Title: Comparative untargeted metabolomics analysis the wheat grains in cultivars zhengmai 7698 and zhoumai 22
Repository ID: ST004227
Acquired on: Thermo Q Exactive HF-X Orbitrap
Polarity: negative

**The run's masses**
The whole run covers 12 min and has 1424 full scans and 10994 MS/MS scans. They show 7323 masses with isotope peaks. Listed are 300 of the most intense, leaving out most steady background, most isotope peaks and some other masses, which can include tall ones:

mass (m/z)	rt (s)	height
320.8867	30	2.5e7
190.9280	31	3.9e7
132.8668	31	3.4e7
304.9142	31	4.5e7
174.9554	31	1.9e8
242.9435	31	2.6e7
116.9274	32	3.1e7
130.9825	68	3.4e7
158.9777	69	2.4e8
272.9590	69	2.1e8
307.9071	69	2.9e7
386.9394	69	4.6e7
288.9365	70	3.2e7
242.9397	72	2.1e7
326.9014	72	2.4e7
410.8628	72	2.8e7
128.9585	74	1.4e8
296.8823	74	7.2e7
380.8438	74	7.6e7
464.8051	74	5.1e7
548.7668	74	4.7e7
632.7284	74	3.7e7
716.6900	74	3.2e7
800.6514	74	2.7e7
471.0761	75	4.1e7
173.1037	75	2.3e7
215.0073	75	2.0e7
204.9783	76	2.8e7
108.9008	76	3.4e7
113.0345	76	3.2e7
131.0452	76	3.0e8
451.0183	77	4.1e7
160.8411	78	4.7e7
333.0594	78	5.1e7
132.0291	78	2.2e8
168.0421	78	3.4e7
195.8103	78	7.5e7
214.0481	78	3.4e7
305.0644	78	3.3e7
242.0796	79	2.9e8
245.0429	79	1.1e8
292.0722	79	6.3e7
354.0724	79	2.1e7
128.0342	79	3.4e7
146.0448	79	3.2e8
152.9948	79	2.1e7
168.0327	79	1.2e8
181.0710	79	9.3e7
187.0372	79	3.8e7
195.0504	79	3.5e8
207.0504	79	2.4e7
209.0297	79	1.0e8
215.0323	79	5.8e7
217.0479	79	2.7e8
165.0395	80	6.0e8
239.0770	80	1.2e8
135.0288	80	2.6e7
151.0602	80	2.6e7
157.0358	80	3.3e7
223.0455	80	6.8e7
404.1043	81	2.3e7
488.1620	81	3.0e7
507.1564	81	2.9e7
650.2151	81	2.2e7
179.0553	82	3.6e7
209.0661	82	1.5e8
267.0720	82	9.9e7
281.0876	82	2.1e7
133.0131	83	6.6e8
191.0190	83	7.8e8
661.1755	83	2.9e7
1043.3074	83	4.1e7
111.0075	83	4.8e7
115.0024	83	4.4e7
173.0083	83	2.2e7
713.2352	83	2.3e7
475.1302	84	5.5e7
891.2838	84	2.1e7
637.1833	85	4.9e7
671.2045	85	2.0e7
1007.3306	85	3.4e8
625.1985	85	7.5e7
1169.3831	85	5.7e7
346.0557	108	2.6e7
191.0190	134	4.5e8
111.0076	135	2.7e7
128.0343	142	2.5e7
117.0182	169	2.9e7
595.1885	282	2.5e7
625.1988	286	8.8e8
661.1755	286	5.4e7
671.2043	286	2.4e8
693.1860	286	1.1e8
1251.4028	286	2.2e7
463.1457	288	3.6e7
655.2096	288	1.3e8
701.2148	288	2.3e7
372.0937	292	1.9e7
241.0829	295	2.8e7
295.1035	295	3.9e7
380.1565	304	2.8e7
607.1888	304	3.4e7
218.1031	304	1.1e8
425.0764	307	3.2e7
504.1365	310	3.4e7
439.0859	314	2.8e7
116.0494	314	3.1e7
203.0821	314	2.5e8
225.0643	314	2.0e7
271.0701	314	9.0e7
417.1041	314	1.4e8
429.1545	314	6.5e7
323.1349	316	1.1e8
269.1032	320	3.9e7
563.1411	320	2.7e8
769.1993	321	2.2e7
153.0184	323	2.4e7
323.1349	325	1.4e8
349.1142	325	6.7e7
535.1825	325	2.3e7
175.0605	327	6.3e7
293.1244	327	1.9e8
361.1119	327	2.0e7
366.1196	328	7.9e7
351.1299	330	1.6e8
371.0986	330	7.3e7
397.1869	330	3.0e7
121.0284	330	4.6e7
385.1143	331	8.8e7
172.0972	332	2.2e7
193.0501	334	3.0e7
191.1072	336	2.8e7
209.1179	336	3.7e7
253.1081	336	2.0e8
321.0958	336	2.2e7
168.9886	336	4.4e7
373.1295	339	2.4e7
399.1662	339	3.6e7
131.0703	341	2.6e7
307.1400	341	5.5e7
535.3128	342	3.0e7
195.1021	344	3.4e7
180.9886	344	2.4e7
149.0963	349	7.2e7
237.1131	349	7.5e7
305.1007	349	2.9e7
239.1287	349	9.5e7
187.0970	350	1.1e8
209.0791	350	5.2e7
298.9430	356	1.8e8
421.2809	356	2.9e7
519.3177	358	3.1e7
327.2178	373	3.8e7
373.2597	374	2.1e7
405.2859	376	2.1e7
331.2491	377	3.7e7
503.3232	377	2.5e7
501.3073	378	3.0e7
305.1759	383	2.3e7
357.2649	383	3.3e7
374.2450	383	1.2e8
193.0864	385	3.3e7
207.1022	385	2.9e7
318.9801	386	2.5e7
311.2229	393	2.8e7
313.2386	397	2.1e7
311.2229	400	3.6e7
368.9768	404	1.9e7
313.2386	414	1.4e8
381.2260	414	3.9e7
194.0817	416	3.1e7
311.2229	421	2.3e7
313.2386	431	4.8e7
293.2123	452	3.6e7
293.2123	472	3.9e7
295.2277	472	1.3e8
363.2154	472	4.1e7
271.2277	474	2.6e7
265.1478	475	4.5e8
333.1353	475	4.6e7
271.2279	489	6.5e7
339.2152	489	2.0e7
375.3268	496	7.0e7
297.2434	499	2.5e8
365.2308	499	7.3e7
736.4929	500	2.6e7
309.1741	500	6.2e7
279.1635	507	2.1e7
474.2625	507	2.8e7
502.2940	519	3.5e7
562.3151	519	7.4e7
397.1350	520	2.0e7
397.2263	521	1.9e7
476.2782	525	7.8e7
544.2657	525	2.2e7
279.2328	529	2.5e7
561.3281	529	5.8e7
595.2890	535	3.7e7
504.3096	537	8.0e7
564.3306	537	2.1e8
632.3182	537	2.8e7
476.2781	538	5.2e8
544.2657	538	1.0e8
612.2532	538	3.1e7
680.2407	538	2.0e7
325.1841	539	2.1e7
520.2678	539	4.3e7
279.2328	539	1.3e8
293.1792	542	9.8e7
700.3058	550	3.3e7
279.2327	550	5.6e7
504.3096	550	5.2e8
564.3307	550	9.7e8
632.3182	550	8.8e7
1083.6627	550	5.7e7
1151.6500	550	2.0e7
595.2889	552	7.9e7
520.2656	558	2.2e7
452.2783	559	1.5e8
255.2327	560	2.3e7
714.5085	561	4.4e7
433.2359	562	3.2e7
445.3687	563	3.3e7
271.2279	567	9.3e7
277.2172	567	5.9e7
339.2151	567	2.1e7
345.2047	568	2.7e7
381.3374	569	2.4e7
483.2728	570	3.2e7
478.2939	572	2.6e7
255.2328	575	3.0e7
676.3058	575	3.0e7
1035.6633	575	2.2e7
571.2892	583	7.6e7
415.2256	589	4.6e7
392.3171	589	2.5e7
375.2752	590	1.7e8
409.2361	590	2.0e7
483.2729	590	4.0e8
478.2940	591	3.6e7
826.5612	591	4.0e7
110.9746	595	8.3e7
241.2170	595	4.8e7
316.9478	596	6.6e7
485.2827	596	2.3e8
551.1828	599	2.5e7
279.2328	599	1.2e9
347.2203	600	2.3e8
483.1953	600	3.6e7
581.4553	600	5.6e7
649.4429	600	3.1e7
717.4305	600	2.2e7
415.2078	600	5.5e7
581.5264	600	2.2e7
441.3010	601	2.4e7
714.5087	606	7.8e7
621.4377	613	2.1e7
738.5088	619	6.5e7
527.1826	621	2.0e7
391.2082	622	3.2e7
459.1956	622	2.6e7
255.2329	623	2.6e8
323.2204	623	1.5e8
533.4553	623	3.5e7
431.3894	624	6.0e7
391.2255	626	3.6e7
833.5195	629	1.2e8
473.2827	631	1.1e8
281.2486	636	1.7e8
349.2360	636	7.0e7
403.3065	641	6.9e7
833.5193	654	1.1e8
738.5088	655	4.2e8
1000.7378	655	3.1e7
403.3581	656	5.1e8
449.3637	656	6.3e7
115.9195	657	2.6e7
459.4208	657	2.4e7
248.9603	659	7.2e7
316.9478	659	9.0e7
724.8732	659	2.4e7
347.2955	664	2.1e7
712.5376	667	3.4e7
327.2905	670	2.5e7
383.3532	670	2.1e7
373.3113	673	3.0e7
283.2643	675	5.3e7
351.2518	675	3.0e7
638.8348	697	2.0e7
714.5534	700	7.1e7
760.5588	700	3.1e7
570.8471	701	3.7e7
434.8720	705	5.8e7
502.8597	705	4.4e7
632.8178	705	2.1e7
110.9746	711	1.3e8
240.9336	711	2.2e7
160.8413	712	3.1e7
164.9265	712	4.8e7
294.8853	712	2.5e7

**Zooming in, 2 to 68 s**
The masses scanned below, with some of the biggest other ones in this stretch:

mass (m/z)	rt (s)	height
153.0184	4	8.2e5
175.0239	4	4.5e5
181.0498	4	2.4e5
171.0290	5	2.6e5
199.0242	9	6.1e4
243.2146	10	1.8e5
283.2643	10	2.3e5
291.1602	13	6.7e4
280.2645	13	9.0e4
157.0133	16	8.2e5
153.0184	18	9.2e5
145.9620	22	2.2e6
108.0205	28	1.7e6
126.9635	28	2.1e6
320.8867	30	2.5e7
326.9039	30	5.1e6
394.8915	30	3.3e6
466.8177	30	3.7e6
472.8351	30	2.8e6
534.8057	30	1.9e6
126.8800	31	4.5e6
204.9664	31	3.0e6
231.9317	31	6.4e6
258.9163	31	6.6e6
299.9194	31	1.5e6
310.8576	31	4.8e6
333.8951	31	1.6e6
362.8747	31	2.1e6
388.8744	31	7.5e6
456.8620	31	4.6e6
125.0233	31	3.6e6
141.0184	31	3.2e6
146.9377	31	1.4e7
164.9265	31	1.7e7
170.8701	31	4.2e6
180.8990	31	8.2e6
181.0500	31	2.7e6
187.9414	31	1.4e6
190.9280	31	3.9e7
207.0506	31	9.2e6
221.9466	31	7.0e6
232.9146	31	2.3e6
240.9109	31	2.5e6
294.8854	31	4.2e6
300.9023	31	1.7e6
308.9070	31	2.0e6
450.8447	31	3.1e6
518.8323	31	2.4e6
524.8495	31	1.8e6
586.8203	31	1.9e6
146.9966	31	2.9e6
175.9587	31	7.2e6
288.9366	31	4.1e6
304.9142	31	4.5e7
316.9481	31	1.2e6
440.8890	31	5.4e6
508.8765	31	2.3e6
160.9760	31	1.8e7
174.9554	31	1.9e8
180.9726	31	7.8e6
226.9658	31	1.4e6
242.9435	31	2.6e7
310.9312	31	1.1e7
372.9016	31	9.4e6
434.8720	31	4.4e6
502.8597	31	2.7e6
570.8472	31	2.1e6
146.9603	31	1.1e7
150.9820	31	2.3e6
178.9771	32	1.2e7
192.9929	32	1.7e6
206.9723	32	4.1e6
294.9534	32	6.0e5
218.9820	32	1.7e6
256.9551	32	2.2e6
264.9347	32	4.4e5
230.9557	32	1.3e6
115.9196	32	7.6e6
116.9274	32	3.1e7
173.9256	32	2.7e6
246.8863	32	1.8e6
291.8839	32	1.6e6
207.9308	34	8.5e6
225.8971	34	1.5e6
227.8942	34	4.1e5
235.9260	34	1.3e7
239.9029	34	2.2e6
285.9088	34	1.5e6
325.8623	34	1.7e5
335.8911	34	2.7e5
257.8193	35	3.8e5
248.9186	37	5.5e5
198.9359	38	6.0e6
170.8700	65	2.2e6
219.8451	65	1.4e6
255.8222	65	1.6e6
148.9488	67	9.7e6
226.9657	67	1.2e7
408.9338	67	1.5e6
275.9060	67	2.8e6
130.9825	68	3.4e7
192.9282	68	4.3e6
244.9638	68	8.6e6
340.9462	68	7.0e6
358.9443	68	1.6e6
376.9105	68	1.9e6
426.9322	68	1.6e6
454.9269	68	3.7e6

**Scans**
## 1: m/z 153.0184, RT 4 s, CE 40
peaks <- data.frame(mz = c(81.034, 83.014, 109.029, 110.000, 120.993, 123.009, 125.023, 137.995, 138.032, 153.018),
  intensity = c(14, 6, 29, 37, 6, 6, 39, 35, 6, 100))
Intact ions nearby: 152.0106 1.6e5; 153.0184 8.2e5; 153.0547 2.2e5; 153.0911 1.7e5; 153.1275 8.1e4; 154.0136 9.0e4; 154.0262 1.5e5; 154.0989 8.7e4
C7H5O4-; most likely C7H6O4 as [M-H]-. No structure assigned. Estimated probability 0.86.
Annotated peaks:
- 81.034 C5H5O-
- 83.014 C4H3O2-
- 109.029 C6H5O2-
- 125.023 C6H5O3-
- 153.018 C7H5O4- (precursor)

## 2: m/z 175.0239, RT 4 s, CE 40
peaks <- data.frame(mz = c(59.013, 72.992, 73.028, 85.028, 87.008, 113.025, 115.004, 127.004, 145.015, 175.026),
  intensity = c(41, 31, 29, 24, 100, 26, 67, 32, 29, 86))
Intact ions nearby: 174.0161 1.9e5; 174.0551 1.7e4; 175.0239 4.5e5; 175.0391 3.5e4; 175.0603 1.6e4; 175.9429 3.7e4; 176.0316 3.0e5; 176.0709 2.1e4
The ion at 87.008 would be the monomer if this is a proton-bound dimer. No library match. Formula: undetermined.

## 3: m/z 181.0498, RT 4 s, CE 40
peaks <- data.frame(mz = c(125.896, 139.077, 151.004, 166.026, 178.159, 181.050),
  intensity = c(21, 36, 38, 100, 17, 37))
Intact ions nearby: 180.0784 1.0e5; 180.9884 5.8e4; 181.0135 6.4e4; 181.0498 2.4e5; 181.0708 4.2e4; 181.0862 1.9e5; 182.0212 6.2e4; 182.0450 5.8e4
Ion formula probably C9H9O4-. May be an in-source fragment. The spectrum may be mixed.

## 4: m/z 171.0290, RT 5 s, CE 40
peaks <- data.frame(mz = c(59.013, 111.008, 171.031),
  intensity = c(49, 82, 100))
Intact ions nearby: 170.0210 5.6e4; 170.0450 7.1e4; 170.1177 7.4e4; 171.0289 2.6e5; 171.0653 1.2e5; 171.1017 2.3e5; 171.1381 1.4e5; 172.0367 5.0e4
Ion formula probably C7H7O5-. Another ion of the same compound would help confirm this. Estimated probability 0.78. The spectrum may be mixed.
Annotated peaks:
- 59.013 C2H3O2-
- 111.008 C5H3O3-
- 171.031 C7H7O5- (precursor)

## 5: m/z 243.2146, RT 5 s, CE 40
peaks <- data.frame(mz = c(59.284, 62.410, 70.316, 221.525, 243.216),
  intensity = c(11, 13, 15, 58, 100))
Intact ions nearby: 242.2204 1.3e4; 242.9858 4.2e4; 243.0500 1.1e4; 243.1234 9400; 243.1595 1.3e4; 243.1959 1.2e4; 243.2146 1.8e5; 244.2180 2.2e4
Ion formula probably C15H29O2-. What was isolated is the M+2 isotope of that ion.

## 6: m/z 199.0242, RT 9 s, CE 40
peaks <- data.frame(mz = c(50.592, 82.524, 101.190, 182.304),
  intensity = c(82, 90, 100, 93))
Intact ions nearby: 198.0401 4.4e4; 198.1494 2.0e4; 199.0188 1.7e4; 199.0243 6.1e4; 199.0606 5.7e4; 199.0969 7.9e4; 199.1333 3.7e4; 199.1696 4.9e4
Ion formula probably C8H7O6-. Another ion of the same compound would help confirm this. Much of the strong signal is not assigned to this ion. The spectrum may be mixed.

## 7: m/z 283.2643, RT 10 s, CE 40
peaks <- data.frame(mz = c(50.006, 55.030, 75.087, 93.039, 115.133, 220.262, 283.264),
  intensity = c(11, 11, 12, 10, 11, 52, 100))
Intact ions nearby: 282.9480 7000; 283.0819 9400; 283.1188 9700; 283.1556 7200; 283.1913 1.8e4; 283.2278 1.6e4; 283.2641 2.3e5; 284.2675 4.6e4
Ion formula probably C18H35O2-.

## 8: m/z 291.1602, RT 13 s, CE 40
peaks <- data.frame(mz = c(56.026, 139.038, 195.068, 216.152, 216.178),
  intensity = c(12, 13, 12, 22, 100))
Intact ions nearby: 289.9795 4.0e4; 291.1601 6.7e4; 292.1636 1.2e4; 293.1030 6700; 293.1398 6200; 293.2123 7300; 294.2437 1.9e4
Ion formula probably C17H23O4-. Much of the strong signal is not assigned to this ion.

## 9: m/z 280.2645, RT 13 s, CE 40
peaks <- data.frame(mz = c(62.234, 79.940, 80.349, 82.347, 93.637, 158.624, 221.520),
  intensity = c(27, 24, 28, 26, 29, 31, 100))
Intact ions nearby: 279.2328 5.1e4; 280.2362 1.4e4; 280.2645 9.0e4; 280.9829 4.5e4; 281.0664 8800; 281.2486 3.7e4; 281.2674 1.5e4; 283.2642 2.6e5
Ion formula probably C18H34NO-. This scan alone may not settle the call. Much of the strong signal is not assigned to this ion.

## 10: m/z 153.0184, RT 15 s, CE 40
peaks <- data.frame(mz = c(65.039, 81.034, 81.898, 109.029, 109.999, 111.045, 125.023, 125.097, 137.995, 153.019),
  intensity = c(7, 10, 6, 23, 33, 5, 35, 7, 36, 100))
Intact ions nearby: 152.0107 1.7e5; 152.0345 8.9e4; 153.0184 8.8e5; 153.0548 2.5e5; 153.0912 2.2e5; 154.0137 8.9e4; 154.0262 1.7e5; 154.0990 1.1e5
C7H5O4-; most likely C7H6O4 as [M-H]-. No structure assigned. Estimated probability 0.84.
Annotated peaks:
- 65.039 C5H5-
- 81.034 C5H5O-
- 109.029 C6H5O2-
- 125.023 C6H5O3-
- 153.019 C7H5O4- (precursor)
Candidates for C7H6O4 [M-H]-, with the chance of each:
- neopatulin, O=C1C=C2COC(O)C=C2O1: 0.09
- 2-methoxy-7,8-dioxabicyclo[4.2.0]octa-1(6),2,4-trien-3-ol, COc1c(O)ccc2ooc12: 0.06
- 3,4,5-trihydroxycyclohepta-2,4,6-trien-1-one, O=c1ccc(O)c(O)c(O)c1: 0.04
- none of these: 0.81

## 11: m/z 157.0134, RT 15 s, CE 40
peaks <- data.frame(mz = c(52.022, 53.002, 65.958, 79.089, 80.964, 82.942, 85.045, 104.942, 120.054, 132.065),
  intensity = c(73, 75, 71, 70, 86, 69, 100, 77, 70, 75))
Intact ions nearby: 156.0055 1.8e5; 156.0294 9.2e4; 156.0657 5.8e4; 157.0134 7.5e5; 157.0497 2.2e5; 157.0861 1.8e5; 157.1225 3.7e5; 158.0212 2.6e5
Ion formula probably C6H5O5-. This scan alone may not settle the call. Much of the strong signal is not assigned to this ion. The spectrum may be mixed.

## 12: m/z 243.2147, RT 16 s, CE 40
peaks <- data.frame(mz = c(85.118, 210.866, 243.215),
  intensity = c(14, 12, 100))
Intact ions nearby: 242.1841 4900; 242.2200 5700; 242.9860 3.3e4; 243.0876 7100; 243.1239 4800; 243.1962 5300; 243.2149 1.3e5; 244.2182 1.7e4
Ion formula probably C15H29O2-. What was isolated is the M+2 isotope of that ion.

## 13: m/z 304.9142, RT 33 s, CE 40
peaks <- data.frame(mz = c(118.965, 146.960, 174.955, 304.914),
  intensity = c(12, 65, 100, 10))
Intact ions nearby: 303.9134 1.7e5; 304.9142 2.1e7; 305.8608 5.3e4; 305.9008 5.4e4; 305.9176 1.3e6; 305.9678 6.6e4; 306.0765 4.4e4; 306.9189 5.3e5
Likely inorganic or metal-containing ion. Estimated probability 0.80.

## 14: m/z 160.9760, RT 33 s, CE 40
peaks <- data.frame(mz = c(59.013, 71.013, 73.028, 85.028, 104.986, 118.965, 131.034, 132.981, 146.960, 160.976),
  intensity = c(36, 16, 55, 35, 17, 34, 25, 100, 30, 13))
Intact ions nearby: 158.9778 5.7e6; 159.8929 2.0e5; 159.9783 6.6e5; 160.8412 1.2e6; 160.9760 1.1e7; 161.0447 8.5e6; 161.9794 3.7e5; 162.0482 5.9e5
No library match. Formula: undetermined. Losses from the precursor: CO to 132.981, C2H2O to 118.965.

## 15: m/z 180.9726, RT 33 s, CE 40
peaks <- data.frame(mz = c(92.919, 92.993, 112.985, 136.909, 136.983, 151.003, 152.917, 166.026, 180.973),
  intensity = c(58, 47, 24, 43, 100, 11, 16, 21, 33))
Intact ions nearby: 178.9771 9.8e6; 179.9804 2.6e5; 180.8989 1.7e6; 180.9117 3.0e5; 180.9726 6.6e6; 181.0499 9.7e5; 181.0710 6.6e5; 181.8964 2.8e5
Likely inorganic or metal-containing ion. Estimated probability 0.80.

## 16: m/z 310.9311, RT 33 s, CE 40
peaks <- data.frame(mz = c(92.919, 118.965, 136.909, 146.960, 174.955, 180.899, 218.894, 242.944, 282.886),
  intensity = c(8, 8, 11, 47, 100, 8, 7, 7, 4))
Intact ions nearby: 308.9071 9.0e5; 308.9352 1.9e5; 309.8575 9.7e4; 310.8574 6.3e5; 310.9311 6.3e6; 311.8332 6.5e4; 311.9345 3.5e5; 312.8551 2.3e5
Likely inorganic or metal-containing ion. Estimated probability 0.80.

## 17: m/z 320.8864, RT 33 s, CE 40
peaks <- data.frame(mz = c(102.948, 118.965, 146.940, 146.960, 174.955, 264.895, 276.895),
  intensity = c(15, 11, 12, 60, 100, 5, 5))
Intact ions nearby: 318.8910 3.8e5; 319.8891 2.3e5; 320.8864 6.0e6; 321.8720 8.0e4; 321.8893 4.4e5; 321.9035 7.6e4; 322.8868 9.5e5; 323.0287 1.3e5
Likely inorganic or metal-containing ion. Estimated probability 0.80.

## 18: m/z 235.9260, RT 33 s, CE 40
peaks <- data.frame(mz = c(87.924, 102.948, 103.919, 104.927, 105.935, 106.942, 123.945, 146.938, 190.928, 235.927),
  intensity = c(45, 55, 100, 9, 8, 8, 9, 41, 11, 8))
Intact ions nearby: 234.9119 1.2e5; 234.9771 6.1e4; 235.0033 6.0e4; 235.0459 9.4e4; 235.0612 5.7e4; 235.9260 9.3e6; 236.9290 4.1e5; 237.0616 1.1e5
Likely inorganic or metal-containing ion. Estimated probability 0.80.

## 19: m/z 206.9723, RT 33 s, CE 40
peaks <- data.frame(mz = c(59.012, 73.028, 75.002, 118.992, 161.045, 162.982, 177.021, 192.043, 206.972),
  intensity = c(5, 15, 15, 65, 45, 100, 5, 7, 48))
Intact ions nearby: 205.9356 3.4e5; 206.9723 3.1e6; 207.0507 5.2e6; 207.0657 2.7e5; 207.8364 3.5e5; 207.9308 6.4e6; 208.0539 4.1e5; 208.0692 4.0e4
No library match. Formula: undetermined. Losses from the precursor: CO2 to 162.982. The spectrum may be mixed.

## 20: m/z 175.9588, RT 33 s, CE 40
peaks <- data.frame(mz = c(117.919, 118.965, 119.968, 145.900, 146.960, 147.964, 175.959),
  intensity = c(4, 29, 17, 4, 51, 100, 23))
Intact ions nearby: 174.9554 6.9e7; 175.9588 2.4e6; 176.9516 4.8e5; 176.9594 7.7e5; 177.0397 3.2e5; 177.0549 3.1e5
Likely inorganic or metal-containing ion. Estimated probability 0.80.

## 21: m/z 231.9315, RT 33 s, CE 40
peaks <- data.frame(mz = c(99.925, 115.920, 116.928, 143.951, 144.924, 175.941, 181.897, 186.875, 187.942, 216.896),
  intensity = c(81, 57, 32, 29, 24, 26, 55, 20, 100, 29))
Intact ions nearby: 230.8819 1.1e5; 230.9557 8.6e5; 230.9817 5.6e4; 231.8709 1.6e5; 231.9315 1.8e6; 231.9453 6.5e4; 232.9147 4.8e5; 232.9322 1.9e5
Likely inorganic or metal-containing ion. Estimated probability 0.80.

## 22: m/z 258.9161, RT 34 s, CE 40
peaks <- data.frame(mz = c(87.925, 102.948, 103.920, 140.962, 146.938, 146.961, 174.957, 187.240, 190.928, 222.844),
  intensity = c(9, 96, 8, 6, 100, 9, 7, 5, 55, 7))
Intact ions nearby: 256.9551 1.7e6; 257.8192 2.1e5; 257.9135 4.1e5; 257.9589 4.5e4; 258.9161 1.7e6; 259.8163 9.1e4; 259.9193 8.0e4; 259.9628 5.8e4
Likely inorganic or metal-containing ion. Estimated probability 0.80.

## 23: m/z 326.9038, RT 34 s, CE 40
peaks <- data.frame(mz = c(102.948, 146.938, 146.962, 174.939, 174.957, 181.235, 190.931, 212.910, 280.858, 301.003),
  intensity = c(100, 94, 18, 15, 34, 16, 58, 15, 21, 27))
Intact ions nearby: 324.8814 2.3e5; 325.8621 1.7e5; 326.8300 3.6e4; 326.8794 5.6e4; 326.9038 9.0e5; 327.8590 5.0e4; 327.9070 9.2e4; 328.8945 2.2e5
Likely inorganic or metal-containing ion. Estimated probability 0.80.

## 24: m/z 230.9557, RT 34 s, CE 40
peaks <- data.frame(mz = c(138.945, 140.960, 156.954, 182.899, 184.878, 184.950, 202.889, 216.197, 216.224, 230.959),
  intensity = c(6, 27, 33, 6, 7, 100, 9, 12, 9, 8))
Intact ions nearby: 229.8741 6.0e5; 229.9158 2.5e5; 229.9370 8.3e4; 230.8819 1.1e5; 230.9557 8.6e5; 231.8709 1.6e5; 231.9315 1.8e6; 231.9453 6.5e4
Likely inorganic or metal-containing ion. Estimated probability 0.80.

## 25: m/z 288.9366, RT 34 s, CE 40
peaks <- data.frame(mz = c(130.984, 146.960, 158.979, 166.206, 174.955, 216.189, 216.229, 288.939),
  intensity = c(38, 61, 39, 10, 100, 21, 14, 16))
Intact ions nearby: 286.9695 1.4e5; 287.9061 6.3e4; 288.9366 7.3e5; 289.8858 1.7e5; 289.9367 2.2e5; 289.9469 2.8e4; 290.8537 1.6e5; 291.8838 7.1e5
Likely inorganic or metal-containing ion. Estimated probability 0.80.

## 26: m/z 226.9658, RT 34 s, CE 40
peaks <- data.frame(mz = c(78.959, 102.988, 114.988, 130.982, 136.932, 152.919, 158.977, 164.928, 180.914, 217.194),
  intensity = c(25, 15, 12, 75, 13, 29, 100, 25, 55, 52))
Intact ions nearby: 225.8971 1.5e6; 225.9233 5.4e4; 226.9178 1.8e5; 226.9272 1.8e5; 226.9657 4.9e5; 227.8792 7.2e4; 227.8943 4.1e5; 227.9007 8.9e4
Likely inorganic or metal-containing ion. Estimated probability 0.80. The spectrum may be mixed.

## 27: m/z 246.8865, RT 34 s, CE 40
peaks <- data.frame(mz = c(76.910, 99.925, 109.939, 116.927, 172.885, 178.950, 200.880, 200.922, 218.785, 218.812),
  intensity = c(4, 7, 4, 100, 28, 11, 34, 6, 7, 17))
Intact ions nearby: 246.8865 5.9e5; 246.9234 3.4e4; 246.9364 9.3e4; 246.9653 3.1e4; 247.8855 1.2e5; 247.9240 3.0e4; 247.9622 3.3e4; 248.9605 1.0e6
Likely inorganic or metal-containing ion. Estimated probability 0.80.

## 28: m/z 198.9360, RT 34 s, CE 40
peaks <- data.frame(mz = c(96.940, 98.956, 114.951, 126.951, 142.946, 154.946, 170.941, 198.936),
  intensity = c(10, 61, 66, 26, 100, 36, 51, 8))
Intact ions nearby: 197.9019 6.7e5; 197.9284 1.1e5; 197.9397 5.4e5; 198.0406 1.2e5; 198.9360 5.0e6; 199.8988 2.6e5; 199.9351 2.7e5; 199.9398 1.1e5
Likely inorganic or metal-containing ion. Estimated probability 0.80.

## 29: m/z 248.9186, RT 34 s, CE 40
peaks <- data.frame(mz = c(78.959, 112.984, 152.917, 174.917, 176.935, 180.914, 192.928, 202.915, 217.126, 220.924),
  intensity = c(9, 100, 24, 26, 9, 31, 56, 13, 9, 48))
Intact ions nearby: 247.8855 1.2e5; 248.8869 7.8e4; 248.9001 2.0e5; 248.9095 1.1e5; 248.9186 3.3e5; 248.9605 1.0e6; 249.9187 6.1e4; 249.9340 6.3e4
Likely inorganic or metal-containing ion. Estimated probability 0.80. The spectrum may be mixed.

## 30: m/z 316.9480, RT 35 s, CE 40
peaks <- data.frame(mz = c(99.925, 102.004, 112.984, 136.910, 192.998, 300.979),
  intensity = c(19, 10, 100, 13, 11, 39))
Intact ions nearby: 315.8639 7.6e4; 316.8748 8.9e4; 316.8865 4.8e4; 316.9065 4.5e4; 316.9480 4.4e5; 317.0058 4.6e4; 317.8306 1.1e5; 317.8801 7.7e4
Likely inorganic or metal-containing ion. Estimated probability 0.80.

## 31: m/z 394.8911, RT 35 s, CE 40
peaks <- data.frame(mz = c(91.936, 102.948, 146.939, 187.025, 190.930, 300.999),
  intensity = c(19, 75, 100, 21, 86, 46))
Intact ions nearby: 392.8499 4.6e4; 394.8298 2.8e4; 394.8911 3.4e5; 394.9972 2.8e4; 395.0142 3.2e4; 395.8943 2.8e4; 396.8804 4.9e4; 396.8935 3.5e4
Likely inorganic or metal-containing ion. Estimated probability 0.80.

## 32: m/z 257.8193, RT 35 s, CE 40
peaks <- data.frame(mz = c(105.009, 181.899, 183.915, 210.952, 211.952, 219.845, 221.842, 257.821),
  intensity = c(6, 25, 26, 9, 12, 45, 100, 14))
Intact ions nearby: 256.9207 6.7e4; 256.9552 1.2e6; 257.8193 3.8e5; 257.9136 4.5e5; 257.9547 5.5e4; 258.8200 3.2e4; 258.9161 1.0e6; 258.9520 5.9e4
Likely inorganic or metal-containing ion. Estimated probability 0.80. The spectrum may be mixed.

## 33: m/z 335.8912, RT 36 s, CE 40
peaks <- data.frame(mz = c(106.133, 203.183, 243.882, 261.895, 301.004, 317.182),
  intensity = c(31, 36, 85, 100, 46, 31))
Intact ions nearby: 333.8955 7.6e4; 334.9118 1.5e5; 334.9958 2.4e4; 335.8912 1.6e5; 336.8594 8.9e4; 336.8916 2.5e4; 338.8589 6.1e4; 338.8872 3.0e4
Likely inorganic or metal-containing ion. This scan alone may not settle the call. Estimated probability 0.78.

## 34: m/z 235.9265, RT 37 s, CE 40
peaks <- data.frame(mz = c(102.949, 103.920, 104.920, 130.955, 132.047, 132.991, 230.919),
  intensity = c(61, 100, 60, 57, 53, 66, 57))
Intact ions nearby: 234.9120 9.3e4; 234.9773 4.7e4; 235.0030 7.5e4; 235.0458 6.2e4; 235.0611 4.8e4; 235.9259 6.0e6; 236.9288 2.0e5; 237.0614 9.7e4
Likely inorganic or metal-containing ion. Estimated probability 0.65.

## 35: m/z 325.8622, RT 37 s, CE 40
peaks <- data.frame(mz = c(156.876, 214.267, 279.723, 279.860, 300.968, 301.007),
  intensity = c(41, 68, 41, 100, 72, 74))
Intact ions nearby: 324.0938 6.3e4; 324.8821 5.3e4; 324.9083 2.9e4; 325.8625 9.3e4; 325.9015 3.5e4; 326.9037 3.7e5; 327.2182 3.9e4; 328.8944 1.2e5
Likely inorganic or metal-containing ion. Estimated probability 0.65.

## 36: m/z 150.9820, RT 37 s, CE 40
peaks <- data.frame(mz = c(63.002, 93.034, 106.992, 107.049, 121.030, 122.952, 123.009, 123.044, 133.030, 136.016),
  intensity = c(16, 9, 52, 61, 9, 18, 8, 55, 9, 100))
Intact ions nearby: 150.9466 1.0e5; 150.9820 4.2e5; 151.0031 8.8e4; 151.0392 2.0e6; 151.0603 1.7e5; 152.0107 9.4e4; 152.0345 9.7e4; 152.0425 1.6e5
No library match. Formula: undetermined. Losses from the precursor: CO2 to 106.992. The spectrum may be mixed.

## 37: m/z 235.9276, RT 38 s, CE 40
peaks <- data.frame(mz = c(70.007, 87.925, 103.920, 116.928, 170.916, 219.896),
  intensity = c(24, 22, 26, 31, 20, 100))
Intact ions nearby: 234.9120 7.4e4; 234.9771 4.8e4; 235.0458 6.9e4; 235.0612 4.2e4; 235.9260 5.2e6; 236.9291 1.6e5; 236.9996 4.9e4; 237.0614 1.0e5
Likely inorganic or metal-containing ion. Estimated probability 0.65.

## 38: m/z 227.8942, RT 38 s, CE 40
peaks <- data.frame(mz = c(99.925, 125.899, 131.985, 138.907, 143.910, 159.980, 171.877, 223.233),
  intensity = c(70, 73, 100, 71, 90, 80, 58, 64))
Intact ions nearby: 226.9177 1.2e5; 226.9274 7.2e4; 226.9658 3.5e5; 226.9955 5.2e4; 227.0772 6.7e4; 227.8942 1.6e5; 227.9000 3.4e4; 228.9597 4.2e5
Likely inorganic or metal-containing ion. Estimated probability 0.65.

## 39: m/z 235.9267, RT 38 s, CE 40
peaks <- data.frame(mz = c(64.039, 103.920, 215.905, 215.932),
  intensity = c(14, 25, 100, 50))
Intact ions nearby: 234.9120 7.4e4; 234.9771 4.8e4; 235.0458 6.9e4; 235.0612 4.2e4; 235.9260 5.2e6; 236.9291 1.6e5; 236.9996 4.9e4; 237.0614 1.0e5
Likely inorganic or metal-containing ion. Estimated probability 0.65.

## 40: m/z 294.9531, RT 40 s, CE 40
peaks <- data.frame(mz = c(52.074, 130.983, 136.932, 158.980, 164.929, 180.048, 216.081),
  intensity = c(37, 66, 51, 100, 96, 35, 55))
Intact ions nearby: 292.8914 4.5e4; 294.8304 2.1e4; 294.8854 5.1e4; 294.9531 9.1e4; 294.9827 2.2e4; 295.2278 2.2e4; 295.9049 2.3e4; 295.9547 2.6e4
Likely inorganic or metal-containing ion. Estimated probability 0.80. The spectrum may be mixed.

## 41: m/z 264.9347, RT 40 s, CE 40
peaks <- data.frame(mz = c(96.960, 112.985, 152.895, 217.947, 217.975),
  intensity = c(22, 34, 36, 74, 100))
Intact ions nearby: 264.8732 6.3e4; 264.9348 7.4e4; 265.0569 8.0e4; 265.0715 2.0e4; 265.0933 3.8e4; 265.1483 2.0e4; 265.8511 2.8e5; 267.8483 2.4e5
Likely inorganic or metal-containing ion. Estimated probability 0.65. The spectrum may be mixed.

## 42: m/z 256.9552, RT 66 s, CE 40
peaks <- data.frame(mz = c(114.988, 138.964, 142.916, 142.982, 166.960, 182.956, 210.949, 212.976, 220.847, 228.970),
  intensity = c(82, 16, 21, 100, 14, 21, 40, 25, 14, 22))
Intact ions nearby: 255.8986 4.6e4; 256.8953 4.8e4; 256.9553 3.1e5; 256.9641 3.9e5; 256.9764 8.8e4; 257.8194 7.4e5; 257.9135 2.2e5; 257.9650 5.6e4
Likely inorganic or metal-containing ion. Estimated probability 0.80. The spectrum may be mixed.

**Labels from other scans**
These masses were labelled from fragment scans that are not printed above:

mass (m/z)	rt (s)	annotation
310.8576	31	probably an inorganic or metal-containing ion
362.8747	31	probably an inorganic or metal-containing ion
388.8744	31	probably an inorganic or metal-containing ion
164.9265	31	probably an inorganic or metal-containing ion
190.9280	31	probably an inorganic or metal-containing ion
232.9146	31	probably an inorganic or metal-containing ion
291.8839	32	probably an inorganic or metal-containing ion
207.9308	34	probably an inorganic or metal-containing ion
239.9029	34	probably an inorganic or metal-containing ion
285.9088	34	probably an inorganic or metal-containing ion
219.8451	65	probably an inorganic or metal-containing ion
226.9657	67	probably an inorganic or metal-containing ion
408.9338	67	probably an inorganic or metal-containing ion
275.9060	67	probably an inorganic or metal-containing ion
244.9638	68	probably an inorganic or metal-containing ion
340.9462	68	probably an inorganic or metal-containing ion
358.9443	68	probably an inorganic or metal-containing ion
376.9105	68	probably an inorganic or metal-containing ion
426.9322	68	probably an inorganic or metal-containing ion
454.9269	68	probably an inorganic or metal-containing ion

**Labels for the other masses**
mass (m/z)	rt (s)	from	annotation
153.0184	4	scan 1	probably C7H6O4 [M-H]-
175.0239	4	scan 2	unassigned
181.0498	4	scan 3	tentatively C9H9O4- (the spectrum may be mixed)
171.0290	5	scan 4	tentatively C7H7O5- (the spectrum may be mixed)
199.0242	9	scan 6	tentatively C8H7O6- (the spectrum may be mixed)
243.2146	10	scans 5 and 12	perhaps an isotope peak of C15H29O2-
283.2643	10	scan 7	tentatively C18H35O2-
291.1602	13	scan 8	tentatively C17H23O4- (the spectrum may be mixed)
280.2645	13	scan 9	tentatively C18H34NO- (the spectrum may be mixed)
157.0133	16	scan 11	tentatively C6H5O5- (the spectrum may be mixed)
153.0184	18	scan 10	probably C7H6O4 [M-H]-
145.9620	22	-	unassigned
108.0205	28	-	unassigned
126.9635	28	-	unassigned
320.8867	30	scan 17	probably an inorganic or metal-containing ion
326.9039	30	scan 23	probably an inorganic or metal-containing ion
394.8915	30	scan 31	probably an inorganic or metal-containing ion
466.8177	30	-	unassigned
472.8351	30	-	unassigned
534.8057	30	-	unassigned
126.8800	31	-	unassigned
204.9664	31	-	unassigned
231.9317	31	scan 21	probably an inorganic or metal-containing ion
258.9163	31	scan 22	probably an inorganic or metal-containing ion
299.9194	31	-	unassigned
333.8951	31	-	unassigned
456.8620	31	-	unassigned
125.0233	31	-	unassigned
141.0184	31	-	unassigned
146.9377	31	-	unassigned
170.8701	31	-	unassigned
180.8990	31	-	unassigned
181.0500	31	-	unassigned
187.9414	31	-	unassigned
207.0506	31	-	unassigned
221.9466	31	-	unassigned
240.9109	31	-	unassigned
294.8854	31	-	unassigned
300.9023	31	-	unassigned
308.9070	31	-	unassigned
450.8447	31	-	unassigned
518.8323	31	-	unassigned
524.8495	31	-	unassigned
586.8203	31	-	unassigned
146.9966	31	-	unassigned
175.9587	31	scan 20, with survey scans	probably an isotope peak of 174.9554
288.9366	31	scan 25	probably an inorganic or metal-containing ion
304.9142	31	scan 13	probably an inorganic or metal-containing ion
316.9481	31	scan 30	probably an inorganic or metal-containing ion
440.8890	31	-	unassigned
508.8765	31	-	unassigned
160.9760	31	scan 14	unassigned
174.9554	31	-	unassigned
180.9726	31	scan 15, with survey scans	probably an isotope peak of 178.9771
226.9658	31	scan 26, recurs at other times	probably an inorganic or metal-containing ion (perhaps background, or a peak's tail)
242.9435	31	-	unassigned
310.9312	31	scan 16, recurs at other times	probably an inorganic or metal-containing ion (perhaps background, or a peak's tail)
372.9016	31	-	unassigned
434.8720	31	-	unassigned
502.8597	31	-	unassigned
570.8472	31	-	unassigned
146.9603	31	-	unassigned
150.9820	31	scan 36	unassigned
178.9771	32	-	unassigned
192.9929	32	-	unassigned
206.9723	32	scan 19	unassigned
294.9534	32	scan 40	probably an inorganic or metal-containing ion
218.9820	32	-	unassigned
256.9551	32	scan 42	probably an inorganic or metal-containing ion
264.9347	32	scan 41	probably an inorganic or metal-containing ion
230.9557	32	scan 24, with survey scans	probably an isotope peak of 228.9598
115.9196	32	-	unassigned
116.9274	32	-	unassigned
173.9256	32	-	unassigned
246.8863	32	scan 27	probably an inorganic or metal-containing ion
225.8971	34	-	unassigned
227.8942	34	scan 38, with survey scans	probably an isotope peak of 225.8971
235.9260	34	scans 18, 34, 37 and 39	probably an inorganic or metal-containing ion
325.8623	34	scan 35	probably an inorganic or metal-containing ion
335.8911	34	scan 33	probably an inorganic or metal-containing ion
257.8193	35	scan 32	probably an inorganic or metal-containing ion
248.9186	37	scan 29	probably an inorganic or metal-containing ion
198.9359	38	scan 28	probably an inorganic or metal-containing ion
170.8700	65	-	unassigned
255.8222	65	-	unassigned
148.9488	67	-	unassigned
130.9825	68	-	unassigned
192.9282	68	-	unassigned